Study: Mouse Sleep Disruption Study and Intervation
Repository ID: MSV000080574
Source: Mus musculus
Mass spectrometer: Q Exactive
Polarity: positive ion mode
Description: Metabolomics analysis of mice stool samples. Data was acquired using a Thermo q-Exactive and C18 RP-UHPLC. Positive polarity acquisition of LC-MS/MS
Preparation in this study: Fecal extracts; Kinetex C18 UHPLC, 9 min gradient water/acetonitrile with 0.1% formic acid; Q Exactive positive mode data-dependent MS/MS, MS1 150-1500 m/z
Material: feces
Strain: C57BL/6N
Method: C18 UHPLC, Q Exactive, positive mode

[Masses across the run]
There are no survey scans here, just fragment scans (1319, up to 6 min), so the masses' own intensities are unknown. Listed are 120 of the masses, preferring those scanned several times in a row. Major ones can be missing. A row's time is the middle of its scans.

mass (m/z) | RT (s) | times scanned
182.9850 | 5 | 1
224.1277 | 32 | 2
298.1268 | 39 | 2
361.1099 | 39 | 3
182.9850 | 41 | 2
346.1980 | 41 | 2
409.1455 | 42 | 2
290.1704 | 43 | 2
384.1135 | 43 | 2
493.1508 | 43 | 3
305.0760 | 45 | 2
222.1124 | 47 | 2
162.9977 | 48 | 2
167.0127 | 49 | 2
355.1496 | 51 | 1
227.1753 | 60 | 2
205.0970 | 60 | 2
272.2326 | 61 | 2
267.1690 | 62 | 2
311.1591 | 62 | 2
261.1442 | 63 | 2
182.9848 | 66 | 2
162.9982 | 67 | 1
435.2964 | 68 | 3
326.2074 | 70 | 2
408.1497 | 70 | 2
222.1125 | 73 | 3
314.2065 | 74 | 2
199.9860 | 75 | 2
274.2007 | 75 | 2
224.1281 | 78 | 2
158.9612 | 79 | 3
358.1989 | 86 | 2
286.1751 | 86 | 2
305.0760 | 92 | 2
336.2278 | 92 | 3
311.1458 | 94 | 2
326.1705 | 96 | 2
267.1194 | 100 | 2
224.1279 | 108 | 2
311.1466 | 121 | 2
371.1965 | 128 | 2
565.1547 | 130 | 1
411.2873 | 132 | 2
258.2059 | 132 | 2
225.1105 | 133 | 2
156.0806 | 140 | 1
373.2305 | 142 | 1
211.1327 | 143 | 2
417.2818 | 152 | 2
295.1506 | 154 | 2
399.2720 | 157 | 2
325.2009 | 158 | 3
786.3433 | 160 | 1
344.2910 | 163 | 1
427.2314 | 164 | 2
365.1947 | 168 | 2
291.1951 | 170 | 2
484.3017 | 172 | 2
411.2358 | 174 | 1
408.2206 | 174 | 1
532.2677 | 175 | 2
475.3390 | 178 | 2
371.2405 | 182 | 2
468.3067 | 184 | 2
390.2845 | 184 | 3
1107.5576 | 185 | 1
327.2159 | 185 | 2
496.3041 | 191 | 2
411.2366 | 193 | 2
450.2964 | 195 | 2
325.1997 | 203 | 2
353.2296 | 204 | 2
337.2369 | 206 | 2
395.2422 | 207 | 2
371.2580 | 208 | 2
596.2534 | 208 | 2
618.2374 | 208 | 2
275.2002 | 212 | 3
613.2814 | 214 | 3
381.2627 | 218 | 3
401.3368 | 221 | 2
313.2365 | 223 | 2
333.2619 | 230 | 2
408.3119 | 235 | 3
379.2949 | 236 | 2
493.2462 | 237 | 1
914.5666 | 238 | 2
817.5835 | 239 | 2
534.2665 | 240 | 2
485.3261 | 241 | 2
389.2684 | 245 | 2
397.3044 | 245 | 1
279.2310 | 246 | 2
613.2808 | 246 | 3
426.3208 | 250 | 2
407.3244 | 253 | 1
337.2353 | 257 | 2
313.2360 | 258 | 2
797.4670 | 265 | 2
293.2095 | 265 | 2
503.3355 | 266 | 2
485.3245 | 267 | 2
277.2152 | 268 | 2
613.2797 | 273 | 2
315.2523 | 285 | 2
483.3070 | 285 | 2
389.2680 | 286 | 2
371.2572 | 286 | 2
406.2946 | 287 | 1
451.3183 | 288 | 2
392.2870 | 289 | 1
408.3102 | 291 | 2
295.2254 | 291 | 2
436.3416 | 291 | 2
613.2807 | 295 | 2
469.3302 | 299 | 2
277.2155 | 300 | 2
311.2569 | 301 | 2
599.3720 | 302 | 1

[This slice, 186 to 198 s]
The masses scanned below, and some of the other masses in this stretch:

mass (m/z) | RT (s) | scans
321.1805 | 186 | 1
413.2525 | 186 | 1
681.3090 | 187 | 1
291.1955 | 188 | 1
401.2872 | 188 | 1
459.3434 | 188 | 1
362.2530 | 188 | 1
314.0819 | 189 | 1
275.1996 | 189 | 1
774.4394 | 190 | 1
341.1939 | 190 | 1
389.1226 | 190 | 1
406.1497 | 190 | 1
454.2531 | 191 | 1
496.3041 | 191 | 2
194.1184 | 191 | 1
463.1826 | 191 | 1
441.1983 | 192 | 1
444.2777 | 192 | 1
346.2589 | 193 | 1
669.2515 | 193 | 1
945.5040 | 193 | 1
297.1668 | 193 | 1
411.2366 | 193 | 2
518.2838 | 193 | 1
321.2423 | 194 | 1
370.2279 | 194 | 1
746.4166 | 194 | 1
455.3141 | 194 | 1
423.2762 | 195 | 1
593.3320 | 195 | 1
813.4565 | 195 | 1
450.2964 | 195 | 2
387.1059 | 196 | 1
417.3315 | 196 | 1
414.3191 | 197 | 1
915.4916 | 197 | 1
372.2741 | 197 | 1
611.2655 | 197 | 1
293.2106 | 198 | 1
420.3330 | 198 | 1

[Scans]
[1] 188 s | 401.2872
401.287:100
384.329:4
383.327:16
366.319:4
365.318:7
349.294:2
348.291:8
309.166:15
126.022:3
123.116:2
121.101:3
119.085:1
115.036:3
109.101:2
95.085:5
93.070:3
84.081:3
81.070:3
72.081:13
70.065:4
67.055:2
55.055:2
By mass alone: 123.116 C9H15+, 119.085 C9H11+, 109.101 C8H13+, 95.085 C7H11+, 93.070 C7H9+, 84.081 C5H10N+, 81.070 C6H9+, 72.081 C4H10N+, 70.065 C4H8N+, 67.055 C5H7+, 55.055 C4H7+. Formula: undetermined. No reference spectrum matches.

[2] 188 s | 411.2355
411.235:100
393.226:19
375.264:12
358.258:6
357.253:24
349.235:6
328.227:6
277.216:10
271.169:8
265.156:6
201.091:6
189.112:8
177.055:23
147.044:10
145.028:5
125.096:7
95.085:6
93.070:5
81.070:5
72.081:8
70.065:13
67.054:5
Precursor loses H2O to 393.226. By mass alone: 95.085 C7H11+, 93.070 C7H9+, 81.070 C6H9+, 72.081 C4H10N+, 70.065 C4H8N+, 67.054 C5H7+. Formula: undetermined. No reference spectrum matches.

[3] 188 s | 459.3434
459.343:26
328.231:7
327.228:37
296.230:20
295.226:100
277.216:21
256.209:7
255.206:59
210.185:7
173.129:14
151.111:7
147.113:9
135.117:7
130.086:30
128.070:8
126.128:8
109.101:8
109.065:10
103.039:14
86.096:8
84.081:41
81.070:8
The ion is C24H47N2O6+. This scan alone may not settle the call. (p = 0.91).
Assigned peaks: 81.070 = C6H9+ | 84.081 = C5H10N+ | 86.096 = C5H12N+ | 103.039 = C4H7O3+ | 109.065 = C7H9O+ | 109.101 = C8H13+ | 126.128 = C8H16N+ | 128.070 = C6H10NO2+ | 130.086 = C6H12NO2+ | 135.117 = C10H15+ | 147.113 = C6H15N2O2+ | 151.111 = C10H15O+ | 173.129 = C8H17N2O2+ | 210.185 = C13H24NO+ | 255.206 = C14H27N2O2+ | 295.226 = C18H31O3+ | 327.228 = C17H31N2O4+ | 459.343 = precursor

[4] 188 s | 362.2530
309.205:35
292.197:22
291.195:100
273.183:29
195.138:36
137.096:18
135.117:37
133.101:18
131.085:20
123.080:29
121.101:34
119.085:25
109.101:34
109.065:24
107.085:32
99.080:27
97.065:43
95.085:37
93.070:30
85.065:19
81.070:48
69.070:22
Likely formula C18H32O6 ([M+NH4]+, ion C18H36NO6+). (p = 0.96).
Structure candidates for C18H32O6 [M+NH4]+, most likely first: delta14-10-PhytoF, CCC(O)C=CC1OC(C(O)CCCCCCCC(=O)O)CC1O 13% | delta14-9-PhytoF, CCC(O)C=CC(O)C1CC(O)C(CCCCCCCC(=O)O)O1 9% | delta10-13-PhytoF, CCC1OC(C(O)C=CC(O)CCCCCCCC(=O)O)CC1O 4% | FA 18:2+4O, CCC(O)C1CC(O)C(C=CC(O)CCCCCCCC(=O)O)O1 4% | not listed 70%
Assigned peaks: 69.070 = C5H9+ | 81.070 = C6H9+ | 85.065 = C5H9O+ | 93.070 = C7H9+ | 95.085 = C7H11+ | 97.065 = C6H9O+ | 99.080 = C6H11O+ | 107.085 = C8H11+ | 109.065 = C7H9O+ | 109.101 = C8H13+ | 119.085 = C9H11+ | 123.080 = C8H11O+ | 131.085 = C10H11+ | 133.101 = C10H13+ | 135.117 = C10H15+ | 137.096 = C9H13O+ | 195.138 = C12H19O2+ | 273.183 = C18H25O2+ | 291.195 = C18H27O3+ | 309.205 = C18H29O4+ loss of 2 H2O + NH3

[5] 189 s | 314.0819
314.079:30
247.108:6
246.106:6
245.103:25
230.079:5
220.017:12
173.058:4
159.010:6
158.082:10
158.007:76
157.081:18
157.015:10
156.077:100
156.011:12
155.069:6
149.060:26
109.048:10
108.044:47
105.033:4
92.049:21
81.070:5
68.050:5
By mass alone: 158.082 C7H12NO3+, 92.049 C6H6N+, 81.070 C6H9+. Formula: undetermined. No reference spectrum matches.

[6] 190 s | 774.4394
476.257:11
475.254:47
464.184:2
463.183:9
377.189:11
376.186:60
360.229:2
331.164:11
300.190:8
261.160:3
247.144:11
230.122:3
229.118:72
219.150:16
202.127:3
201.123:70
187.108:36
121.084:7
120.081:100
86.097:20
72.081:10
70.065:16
Ion formula probably C38H60N7O10+. (p = 0.67).
Assigned peaks: 70.065 = C4H8N+ | 72.081 = C4H10N+ | 86.097 = C5H12N+ | 120.081 = C8H10N+ | 187.108 = C8H15N2O3+ | 201.123 = C9H17N2O3+ | 219.150 = C13H19N2O+ | 247.144 = C14H19N2O2+ | 300.190 = C14H26N3O4+ | 463.183 = C21H27N4O8+

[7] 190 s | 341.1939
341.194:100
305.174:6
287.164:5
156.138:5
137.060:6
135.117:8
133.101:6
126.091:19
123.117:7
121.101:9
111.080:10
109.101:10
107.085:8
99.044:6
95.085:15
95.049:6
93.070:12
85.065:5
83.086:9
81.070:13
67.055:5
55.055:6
Precursor loses 2 H2O to 305.174. By mass alone: 135.117 C10H15+, 133.101 C10H13+, 123.117 C9H15+, 109.101 C8H13+, 107.085 C8H11+, 95.085 C7H11+, 93.070 C7H9+, 83.086 C6H11+, 81.070 C6H9+, 67.055 C5H7+, 55.055 C4H7+. Formula: undetermined. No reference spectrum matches.

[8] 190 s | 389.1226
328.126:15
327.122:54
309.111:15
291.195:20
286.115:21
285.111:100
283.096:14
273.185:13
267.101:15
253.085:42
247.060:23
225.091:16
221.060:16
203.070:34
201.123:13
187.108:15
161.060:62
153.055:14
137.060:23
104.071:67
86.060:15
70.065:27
By mass alone: 104.071 C4H10NO2+, 86.060 C4H8NO+, 70.065 C4H8N+. Formula: undetermined. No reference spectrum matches.

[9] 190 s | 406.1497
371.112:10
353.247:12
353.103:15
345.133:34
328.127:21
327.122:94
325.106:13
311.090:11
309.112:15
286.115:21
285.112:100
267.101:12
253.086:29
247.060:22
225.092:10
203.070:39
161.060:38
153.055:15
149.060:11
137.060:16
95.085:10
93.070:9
Likely formula C20H20O8 ([M+NH4]+, ion C20H24NO8+). (p = 0.98).
Structure candidates for C20H20O8 [M+NH4]+, most likely first: COc1cc(C2Oc3c(OC)cc(CCC(=O)O)cc3C2C(=O)O)ccc1O (in silico) 12% | COc1cc(C2OC(O)C3C(c4ccc(O)c(OC)c4)OC(=O)C23)ccc1O 4% | COc1cc(C2c3cc(O)c(OC)cc3C(CC(=O)O)C2C(=O)O)ccc1O 4% | not listed 80%
Assigned peaks: 93.070 = C7H9+ | 95.085 = C7H11+ | 137.060 = C8H9O2+ | 149.060 = C9H9O2+ | 153.055 = C8H9O3+ | 161.060 = C10H9O2+ | 203.070 = C12H11O3+ | 247.060 = C13H11O5+ | 253.086 = C16H13O3+ | 267.101 = C17H15O3+ | 285.112 = C17H17O4+ | 309.112 = C19H17O4+ | 311.090 = C18H15O5+ | 325.106 = C19H17O5+ | 327.122 = C19H19O5+ loss of CH5NO3 | 345.133 = C19H21O6+ loss of CH3NO2 | 353.103 = C20H17O6+ loss of 2 H2O + NH3 | 371.112 = C20H19O7+ loss of H2O + NH3

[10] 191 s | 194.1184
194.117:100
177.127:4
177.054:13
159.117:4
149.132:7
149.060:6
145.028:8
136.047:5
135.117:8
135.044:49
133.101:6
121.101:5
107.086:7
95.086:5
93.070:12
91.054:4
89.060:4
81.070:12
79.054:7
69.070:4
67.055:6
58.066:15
The ion is C11H16NO2+. (p = 1.00).
Structure candidates for C11H16NO2 [M]+, most likely first: (4-carboxyphenyl)methyl-trimethylazanium, C[N+](C)(C)Cc1ccc(C(=O)O)cc1 15% | not listed 85%
Assigned peaks: 58.066 = C3H8N+ | 67.055 = C5H7+ | 69.070 = C5H9+ | 79.054 = C6H7+ | 81.070 = C6H9+ | 91.054 = C7H7+ | 93.070 = C7H9+ | 95.086 = C7H11+ loss of C4H5NO2 | 107.086 = C8H11+ loss of C3H5NO2 | 133.101 = C10H13+ loss of CH3NO2 | 135.044 = C8H7O2+ loss of C3H9N | 135.117 = C10H15+ loss of CHNO2 | 149.060 = C9H9O2+ loss of C2H7N | 194.117 = precursor

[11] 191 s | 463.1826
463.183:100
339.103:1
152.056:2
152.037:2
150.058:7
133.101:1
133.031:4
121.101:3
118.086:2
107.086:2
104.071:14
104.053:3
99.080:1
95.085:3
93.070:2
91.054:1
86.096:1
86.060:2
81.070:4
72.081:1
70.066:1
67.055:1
Tentatively Diferuloyl putrescine, COc1cc(C=CC(=O)NCCCCNC(=O)C=Cc2ccc(O)c(OC)c2)ccc1O (C24H28N2O6, [M+Na]+). This scan alone may not settle the call. (p = 0.56).
Structure candidates for C24H28N2O6 [M+Na]+, most likely first: Diferuloyl putrescine, COc1cc(C=CC(=O)NCCCCNC(=O)C=Cc2ccc(O)c(OC)c2)ccc1O 56% | COc1ccc(C=CC(=O)NCCCCNC(=O)C=Cc2ccc(OC)c(O)c2)cc1O 4% | not listed 40%
Assigned peaks: 67.055 = C5H7+ | 70.066 = C4H8N+ | 72.081 = C4H10N+ | 81.070 = C6H9+ | 86.060 = C4H8NO+ | 86.096 = C5H12N+ | 91.054 = C7H7+ | 93.070 = C7H9+ | 95.085 = C7H11+ | 99.080 = C6H11O+ | 104.071 = C4H10NO2+ | 107.086 = C8H11+ | 118.086 = C5H12NO2+ | 133.101 = C10H13+ | 152.056 = C4H10NO5+ | 339.103 = C23H15O3+ | 463.183 = precursor

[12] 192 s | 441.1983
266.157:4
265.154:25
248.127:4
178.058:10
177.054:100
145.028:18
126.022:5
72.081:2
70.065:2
Appears at about the same time as scan 11, and together they fit one molecule, C24H28N2O6, as [M+Na]+ there and [M+H]+ here. C24H28N2O6, [M+H]+: Diferuloyl putrescine or an isomer (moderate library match). COc1cc(C=CC(=O)NCCCCNC(=O)C=Cc2ccc(O)c(OC)c2)ccc1O.
Assigned peaks: 145.028 = C9H5O2+ | 177.054 = C10H9O3+ | 248.127 = C14H18NO3+ | 265.154 = C14H21N2O3+

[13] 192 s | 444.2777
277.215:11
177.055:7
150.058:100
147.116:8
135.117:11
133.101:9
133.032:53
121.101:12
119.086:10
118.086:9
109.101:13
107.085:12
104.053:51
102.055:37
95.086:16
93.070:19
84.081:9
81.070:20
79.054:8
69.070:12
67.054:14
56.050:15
Ranked ion formulas (unconfirmed): C23H42NO5S+, score 0.65. Under C23H42NO5S+: peaks explained: 277.215 C18H29O2+, 177.055 C10H9O3+, 150.058 C5H12NO2S+, 147.116 C11H15+, 135.117 C10H15+, 133.101 C10H13+, 133.032 C5H9O2S+, 119.086 C9H11+, 118.086 C5H12NO2+, 109.101 C8H13+, 107.085 C8H11+, 104.053 C4H10NS+, 102.055 C4H8NO2+, 95.086 C7H11+, 93.070 C7H9+, 84.081 C5H10N+, 81.070 C6H9+, 79.054 C6H7+, 69.070 C5H9+, 67.054 C5H7+, 56.050 C3H6N+. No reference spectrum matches.

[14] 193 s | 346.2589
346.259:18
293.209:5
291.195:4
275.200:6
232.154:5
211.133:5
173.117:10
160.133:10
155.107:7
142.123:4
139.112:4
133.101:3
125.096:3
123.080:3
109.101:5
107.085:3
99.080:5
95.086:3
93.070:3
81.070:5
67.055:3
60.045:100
Ion formula probably C18H36NO5+. This scan alone may not settle the call. (p = 0.71).
Assigned peaks: 60.045 = C2H6NO+ | 81.070 = C6H9+ | 99.080 = C6H11O+ | 109.101 = C8H13+ | 139.112 = C9H15O+ | 142.123 = C8H16NO+ | 155.107 = C9H15O2+ | 160.133 = C8H18NO2+ | 173.117 = C9H17O3+ | 232.154 = C11H22NO4+ | 275.200 = C18H27O2+ | 293.209 = C18H29O3+ loss of 2 H2O + NH3 | 346.259 = precursor

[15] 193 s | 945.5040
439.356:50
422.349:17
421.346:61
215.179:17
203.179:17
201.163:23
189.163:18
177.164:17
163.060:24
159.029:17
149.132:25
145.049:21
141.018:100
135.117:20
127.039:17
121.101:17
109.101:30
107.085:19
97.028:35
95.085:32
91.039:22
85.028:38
Likely formula C47H76O19 ([M+H]+, ion C47H77O19+). (p = 0.99).
Structure candidates for C47H76O19 [M+H]+, most likely first: Kudzusaponin SA2, CC1(C)CC2C3=CCC4C5(C)CCC(OC6OC(C(=O)O)C(O)C(O)C6OC6OC(CO)C(O)C(O)C6O)C(C)(CO)C5CCC4(C)C3(C)CCC2(C)C(OC2OCC(O)C(O)C2O)C1O 15% | not listed 85%
Assigned peaks: 85.028 = C4H5O2+ | 91.039 = C3H7O3+ | 95.085 = C7H11+ | 97.028 = C5H5O2+ | 107.085 = C8H11+ | 109.101 = C8H13+ | 127.039 = C6H7O3+ | 135.117 = C10H15+ | 141.018 = C6H5O4+ | 145.049 = C6H9O4+ | 149.132 = C11H17+ | 159.029 = C6H7O5+ | 163.060 = C6H11O5+ | 177.164 = C13H21+ | 189.163 = C14H21+ | 201.163 = C15H21+ | 203.179 = C15H23+ | 215.179 = C16H23+ | 421.346 = C30H45O+ | 439.356 = C30H47O2+

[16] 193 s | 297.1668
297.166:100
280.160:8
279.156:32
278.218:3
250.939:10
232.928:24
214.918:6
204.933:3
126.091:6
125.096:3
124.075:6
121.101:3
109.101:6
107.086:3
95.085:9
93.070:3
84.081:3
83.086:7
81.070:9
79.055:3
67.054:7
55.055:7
Likely formula C14H26O5 ([M+Na]+, ion C14H26NaO5+). (p = 0.75).
Structure candidates for C14H26O5 [M+Na]+, most likely first: 5-hydroxytetradecanedioic acid, O=C(O)CCCCCCCCC(O)CCCC(=O)O 5% | 7-hydroxytetradecanedioic acid, O=C(O)CCCCCCC(O)CCCCCC(=O)O 4% | 3-hydroxytetradecanedioic acid, O=C(O)CCCCCCCCCCC(O)CC(=O)O 4% | not listed 87%
Assigned peaks: 55.055 = C4H7+ | 67.054 = C5H7+ | 79.055 = C6H7+ | 81.070 = C6H9+ | 83.086 = C6H11+ | 93.070 = C7H9+ | 95.085 = C7H11+ | 107.086 = C8H11+ | 109.101 = C8H13+ | 125.096 = C8H13O+ | 279.156 = C14H24NaO4+ loss of H2O | 297.166 = precursor

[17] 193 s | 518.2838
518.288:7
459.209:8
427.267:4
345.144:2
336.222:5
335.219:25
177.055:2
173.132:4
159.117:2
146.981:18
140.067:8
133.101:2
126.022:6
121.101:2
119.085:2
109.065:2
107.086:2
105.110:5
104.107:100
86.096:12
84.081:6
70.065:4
Likely formula C23H46NO8P ([M+Na]+, ion C23H46NNaO8P+). (p = 0.78). Class: Glycerophospholipids.
Assigned peaks: 70.065 = C4H8N+ | 84.081 = C5H10N+ | 86.096 = C5H12N+ | 104.107 = C5H14NO+ | 146.981 = C2H5NaO4P+ | 173.132 = C13H17+ | 335.219 = C18H32NaO4+ | 459.209 = C20H37NaO8P+ loss of C3H9N | 518.288 = precursor

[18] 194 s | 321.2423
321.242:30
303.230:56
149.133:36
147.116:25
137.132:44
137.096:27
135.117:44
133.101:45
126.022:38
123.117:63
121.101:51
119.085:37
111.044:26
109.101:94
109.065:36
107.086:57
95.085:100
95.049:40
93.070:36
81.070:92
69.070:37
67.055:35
The ion is C20H33O3+. (p = 1.00).
Assigned peaks: 67.055 = C5H7+ | 69.070 = C5H9+ | 81.070 = C6H9+ | 93.070 = C7H9+ | 95.049 = C6H7O+ | 95.085 = C7H11+ | 107.086 = C8H11+ | 109.065 = C7H9O+ | 109.101 = C8H13+ | 111.044 = C6H7O2+ | 119.085 = C9H11+ | 123.117 = C9H15+ | 133.101 = C10H13+ | 135.117 = C10H15+ | 137.096 = C9H13O+ | 137.132 = C10H17+ | 147.116 = C11H15+ | 149.133 = C11H17+ | 303.230 = C20H31O2+ loss of H2O | 321.242 = precursor

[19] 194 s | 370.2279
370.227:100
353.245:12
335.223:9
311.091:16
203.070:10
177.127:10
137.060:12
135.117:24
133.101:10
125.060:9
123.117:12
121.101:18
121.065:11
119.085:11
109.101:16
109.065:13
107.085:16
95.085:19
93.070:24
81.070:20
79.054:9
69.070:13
By mass alone: 135.117 C10H15+, 133.101 C10H13+, 123.117 C9H15+, 119.085 C9H11+, 109.101 C8H13+, 107.085 C8H11+, 95.085 C7H11+, 93.070 C7H9+, 81.070 C6H9+, 79.054 C6H7+, 69.070 C5H9+. Formula: undetermined. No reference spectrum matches.

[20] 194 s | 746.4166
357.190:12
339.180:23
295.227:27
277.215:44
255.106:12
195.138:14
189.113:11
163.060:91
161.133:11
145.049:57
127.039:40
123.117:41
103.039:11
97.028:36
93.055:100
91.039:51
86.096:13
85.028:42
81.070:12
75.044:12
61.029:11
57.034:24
Ion formula probably C33H64NO17+. (p = 0.52).
Assigned peaks: 57.034 = C3H5O+ | 61.029 = C2H5O2+ | 75.044 = C3H7O2+ | 81.070 = C6H9+ | 85.028 = C4H5O2+ | 91.039 = C3H7O3+ | 93.055 = C3H9O3+ | 97.028 = C5H5O2+ | 103.039 = C4H7O3+ | 123.117 = C9H15+ | 127.039 = C6H7O3+ | 145.049 = C6H9O4+ | 161.133 = C12H17+ | 163.060 = C6H11O5+ | 189.113 = C9H17O4+ | 195.138 = C12H19O2+ | 255.106 = C9H19O8+ | 277.215 = C18H29O2+ | 295.227 = C18H31O3+ | 339.180 = C18H27O6+ | 357.190 = C18H29O7+

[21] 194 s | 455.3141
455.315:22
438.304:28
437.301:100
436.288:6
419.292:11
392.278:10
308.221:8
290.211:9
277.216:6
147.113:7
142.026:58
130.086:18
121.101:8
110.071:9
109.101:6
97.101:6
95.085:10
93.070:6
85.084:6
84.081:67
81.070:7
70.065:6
Precursor loses 2 H2O to 419.292. By mass alone: 109.101 C8H13+, 97.101 C7H13+, 95.085 C7H11+, 93.070 C7H9+, 84.081 C5H10N+, 81.070 C6H9+, 70.065 C4H8N+. Formula: undetermined. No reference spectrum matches.

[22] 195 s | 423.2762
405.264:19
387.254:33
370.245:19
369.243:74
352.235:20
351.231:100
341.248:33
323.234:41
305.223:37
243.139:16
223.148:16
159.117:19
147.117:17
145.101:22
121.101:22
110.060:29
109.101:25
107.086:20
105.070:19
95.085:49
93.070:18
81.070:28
Likely formula C24H38O6 ([M+H]+, ion C24H39O6+). (p = 0.91).
Assigned peaks: 81.070 = C6H9+ | 93.070 = C7H9+ | 95.085 = C7H11+ | 105.070 = C8H9+ | 107.086 = C8H11+ | 109.101 = C8H13+ | 145.101 = C11H13+ | 147.117 = C11H15+ | 159.117 = C12H15+ | 223.148 = C17H19+ | 341.248 = C23H33O2+ | 351.231 = C24H31O2+ | 369.243 = C24H33O3+ loss of 3 H2O | 387.254 = C24H35O4+ loss of 2 H2O | 405.264 = C24H37O5+ loss of H2O

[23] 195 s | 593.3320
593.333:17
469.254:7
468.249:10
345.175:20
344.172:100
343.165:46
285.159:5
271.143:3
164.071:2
Likely formula C33H44N4O6 ([M+H]+, ion C33H45N4O6+). (p = 0.74).
Structure candidates for C33H44N4O6 [M+H]+, most likely first: CCC1=C(C)C(Cc2[nH]c(C=C3N=C(CC4NC(=O)C(C)C4CC)C(C)=C3CCC(=O)O)c(CCC(=O)O)c2C)NC1=O (in silico) 16% | not listed 84%
Assigned peaks: 285.159 = C17H21N2O2+ | 343.165 = C19H23N2O4+ | 344.172 = C19H24N2O4+• | 468.249 = C26H34N3O5+ | 593.333 = precursor

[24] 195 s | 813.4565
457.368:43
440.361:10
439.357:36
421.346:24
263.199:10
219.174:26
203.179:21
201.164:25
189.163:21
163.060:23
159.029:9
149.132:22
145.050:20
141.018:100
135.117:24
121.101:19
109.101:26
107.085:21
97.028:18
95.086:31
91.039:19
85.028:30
Tentatively Kudzusaponin SA1, CC1(C)CC2C3=CCC4C5(C)CCC(OC6OC(C(=O)O)C(O)C(O)C6OC6OC(CO)C(O)C(O)C6O)C(C)(CO)C5CCC4(C)C3(C)CCC2(C)C(O)C1O or a related isomer (C42H68O15, [M+H]+). (p = 0.52).
Structure candidates for C42H68O15 [M+H]+, most likely first: Kudzusaponin SA1, CC1(C)CC2C3=CCC4C5(C)CCC(OC6OC(C(=O)O)C(O)C(O)C6OC6OC(CO)C(O)C(O)C6O)C(C)(CO)C5CCC4(C)C3(C)CCC2(C)C(O)C1O 9% | CC1(CO)CCC2(CO)C(O)CC3(C)C(=CCC4C5(C)CCC(OC6OC(C(=O)O)C(O)C(OC7OC(CO)C(O)C(O)C7O)C6O)C(C)(C)C5CCC43C)C2C1 5% | not listed 86%
Assigned peaks: 85.028 = C4H5O2+ | 91.039 = C3H7O3+ | 95.086 = C7H11+ | 97.028 = C5H5O2+ | 107.085 = C8H11+ | 109.101 = C8H13+ | 135.117 = C10H15+ | 141.018 = C6H5O4+ | 145.050 = C6H9O4+ | 149.132 = C11H17+ | 159.029 = C6H7O5+ | 163.060 = C6H11O5+ | 189.163 = C14H21+ | 201.164 = C15H21+ | 203.179 = C15H23+ | 219.174 = C15H23O+ | 263.199 = C17H27O2+ | 421.346 = C30H45O+ | 439.357 = C30H47O2+ | 457.368 = C30H49O3+

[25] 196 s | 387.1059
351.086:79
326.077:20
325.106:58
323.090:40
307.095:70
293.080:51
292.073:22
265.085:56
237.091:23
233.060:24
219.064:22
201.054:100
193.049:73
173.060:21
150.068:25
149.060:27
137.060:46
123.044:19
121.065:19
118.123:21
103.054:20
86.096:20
Precursor loses 2 H2O to 351.086, CH2O2 + H2O to 323.090. By mass alone: 118.123 C6H16NO+, 103.054 C8H7+, 86.096 C5H12N+. Formula: undetermined. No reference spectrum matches.

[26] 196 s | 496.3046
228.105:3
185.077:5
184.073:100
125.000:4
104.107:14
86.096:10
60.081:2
Appears at about the same time as scan 17, and the two masses fit one molecule, C23H46NO8P, as [M+Na]+ there and [M+H]+ here. Lipid PC 15:0 (C23H46NO8P, [M+H]+); chains and positions are not fixed. (p = 0.94).
Assigned peaks: 86.096 = C5H12N+ | 104.107 = C5H14NO+ | 125.000 = C2H6O4P+ | 184.073 = C5H15NO4P+

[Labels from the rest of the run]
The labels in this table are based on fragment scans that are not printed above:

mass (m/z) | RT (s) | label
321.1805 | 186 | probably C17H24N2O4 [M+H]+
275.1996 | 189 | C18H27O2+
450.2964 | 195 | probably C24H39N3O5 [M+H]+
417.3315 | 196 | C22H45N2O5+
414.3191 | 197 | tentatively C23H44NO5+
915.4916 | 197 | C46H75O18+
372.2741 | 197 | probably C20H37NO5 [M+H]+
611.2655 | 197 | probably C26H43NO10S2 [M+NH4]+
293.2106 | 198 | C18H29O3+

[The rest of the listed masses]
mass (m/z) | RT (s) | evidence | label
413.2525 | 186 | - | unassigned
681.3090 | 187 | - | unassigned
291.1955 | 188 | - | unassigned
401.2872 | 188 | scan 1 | unassigned
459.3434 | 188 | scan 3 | probably C24H47N2O6+
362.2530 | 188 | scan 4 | probably C18H32O6 [M+NH4]+
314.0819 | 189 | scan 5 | unassigned
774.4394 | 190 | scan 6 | tentatively C38H60N7O10+
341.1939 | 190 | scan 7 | unassigned
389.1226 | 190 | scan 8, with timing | probably [M+H]+ of the molecule that gives 406.1497 (C20H20O8)
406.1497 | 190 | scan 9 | probably C20H20O8 [M+NH4]+
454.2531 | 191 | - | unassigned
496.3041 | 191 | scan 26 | PC 15:0, C23H46NO8P [M+H]+
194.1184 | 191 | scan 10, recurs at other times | C11H16NO2+ (perhaps background, or a peak's tail)
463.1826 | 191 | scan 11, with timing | probably [M+Na]+ of the molecule that gives 441.1983 (tentatively Diferuloyl putrescine or an isomer)
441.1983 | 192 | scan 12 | tentatively Diferuloyl putrescine or an isomer, C24H28N2O6 [M+H]+
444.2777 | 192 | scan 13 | unassigned
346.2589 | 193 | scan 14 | tentatively C18H36NO5+
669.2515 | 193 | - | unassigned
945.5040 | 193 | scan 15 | probably C47H76O19 [M+H]+
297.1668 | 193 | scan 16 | probably C14H26O5 [M+Na]+
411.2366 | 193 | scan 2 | unassigned
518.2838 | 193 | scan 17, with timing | probably [M+Na]+ of the molecule that gives 496.3041 (PC 15:0)
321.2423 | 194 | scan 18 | C20H33O3+
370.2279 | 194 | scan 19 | unassigned
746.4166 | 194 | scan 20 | tentatively C33H64NO17+
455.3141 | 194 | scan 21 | unassigned
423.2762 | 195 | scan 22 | probably C24H38O6 [M+H]+
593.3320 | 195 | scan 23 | probably C33H44N4O6 [M+H]+
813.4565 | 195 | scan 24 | tentatively Kudzusaponin SA1 or an isomer, C42H68O15 [M+H]+
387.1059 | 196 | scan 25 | unassigned
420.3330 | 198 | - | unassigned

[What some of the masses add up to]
- At 190 s, 2 masses probably come from one molecule, C20H20O8: 406.1497 [M+NH4]+ and 389.1226 [M+H]+.
- At 191 s, 2 masses probably come from one molecule, PC 15:0 (C23H46NO8P): 496.3041 [M+H]+ and 518.2838 [M+Na]+.
- At 192 s, 2 masses probably come from one molecule, tentatively Diferuloyl putrescine or an isomer (C24H28N2O6): 441.1983 [M+H]+ and 463.1826 [M+Na]+.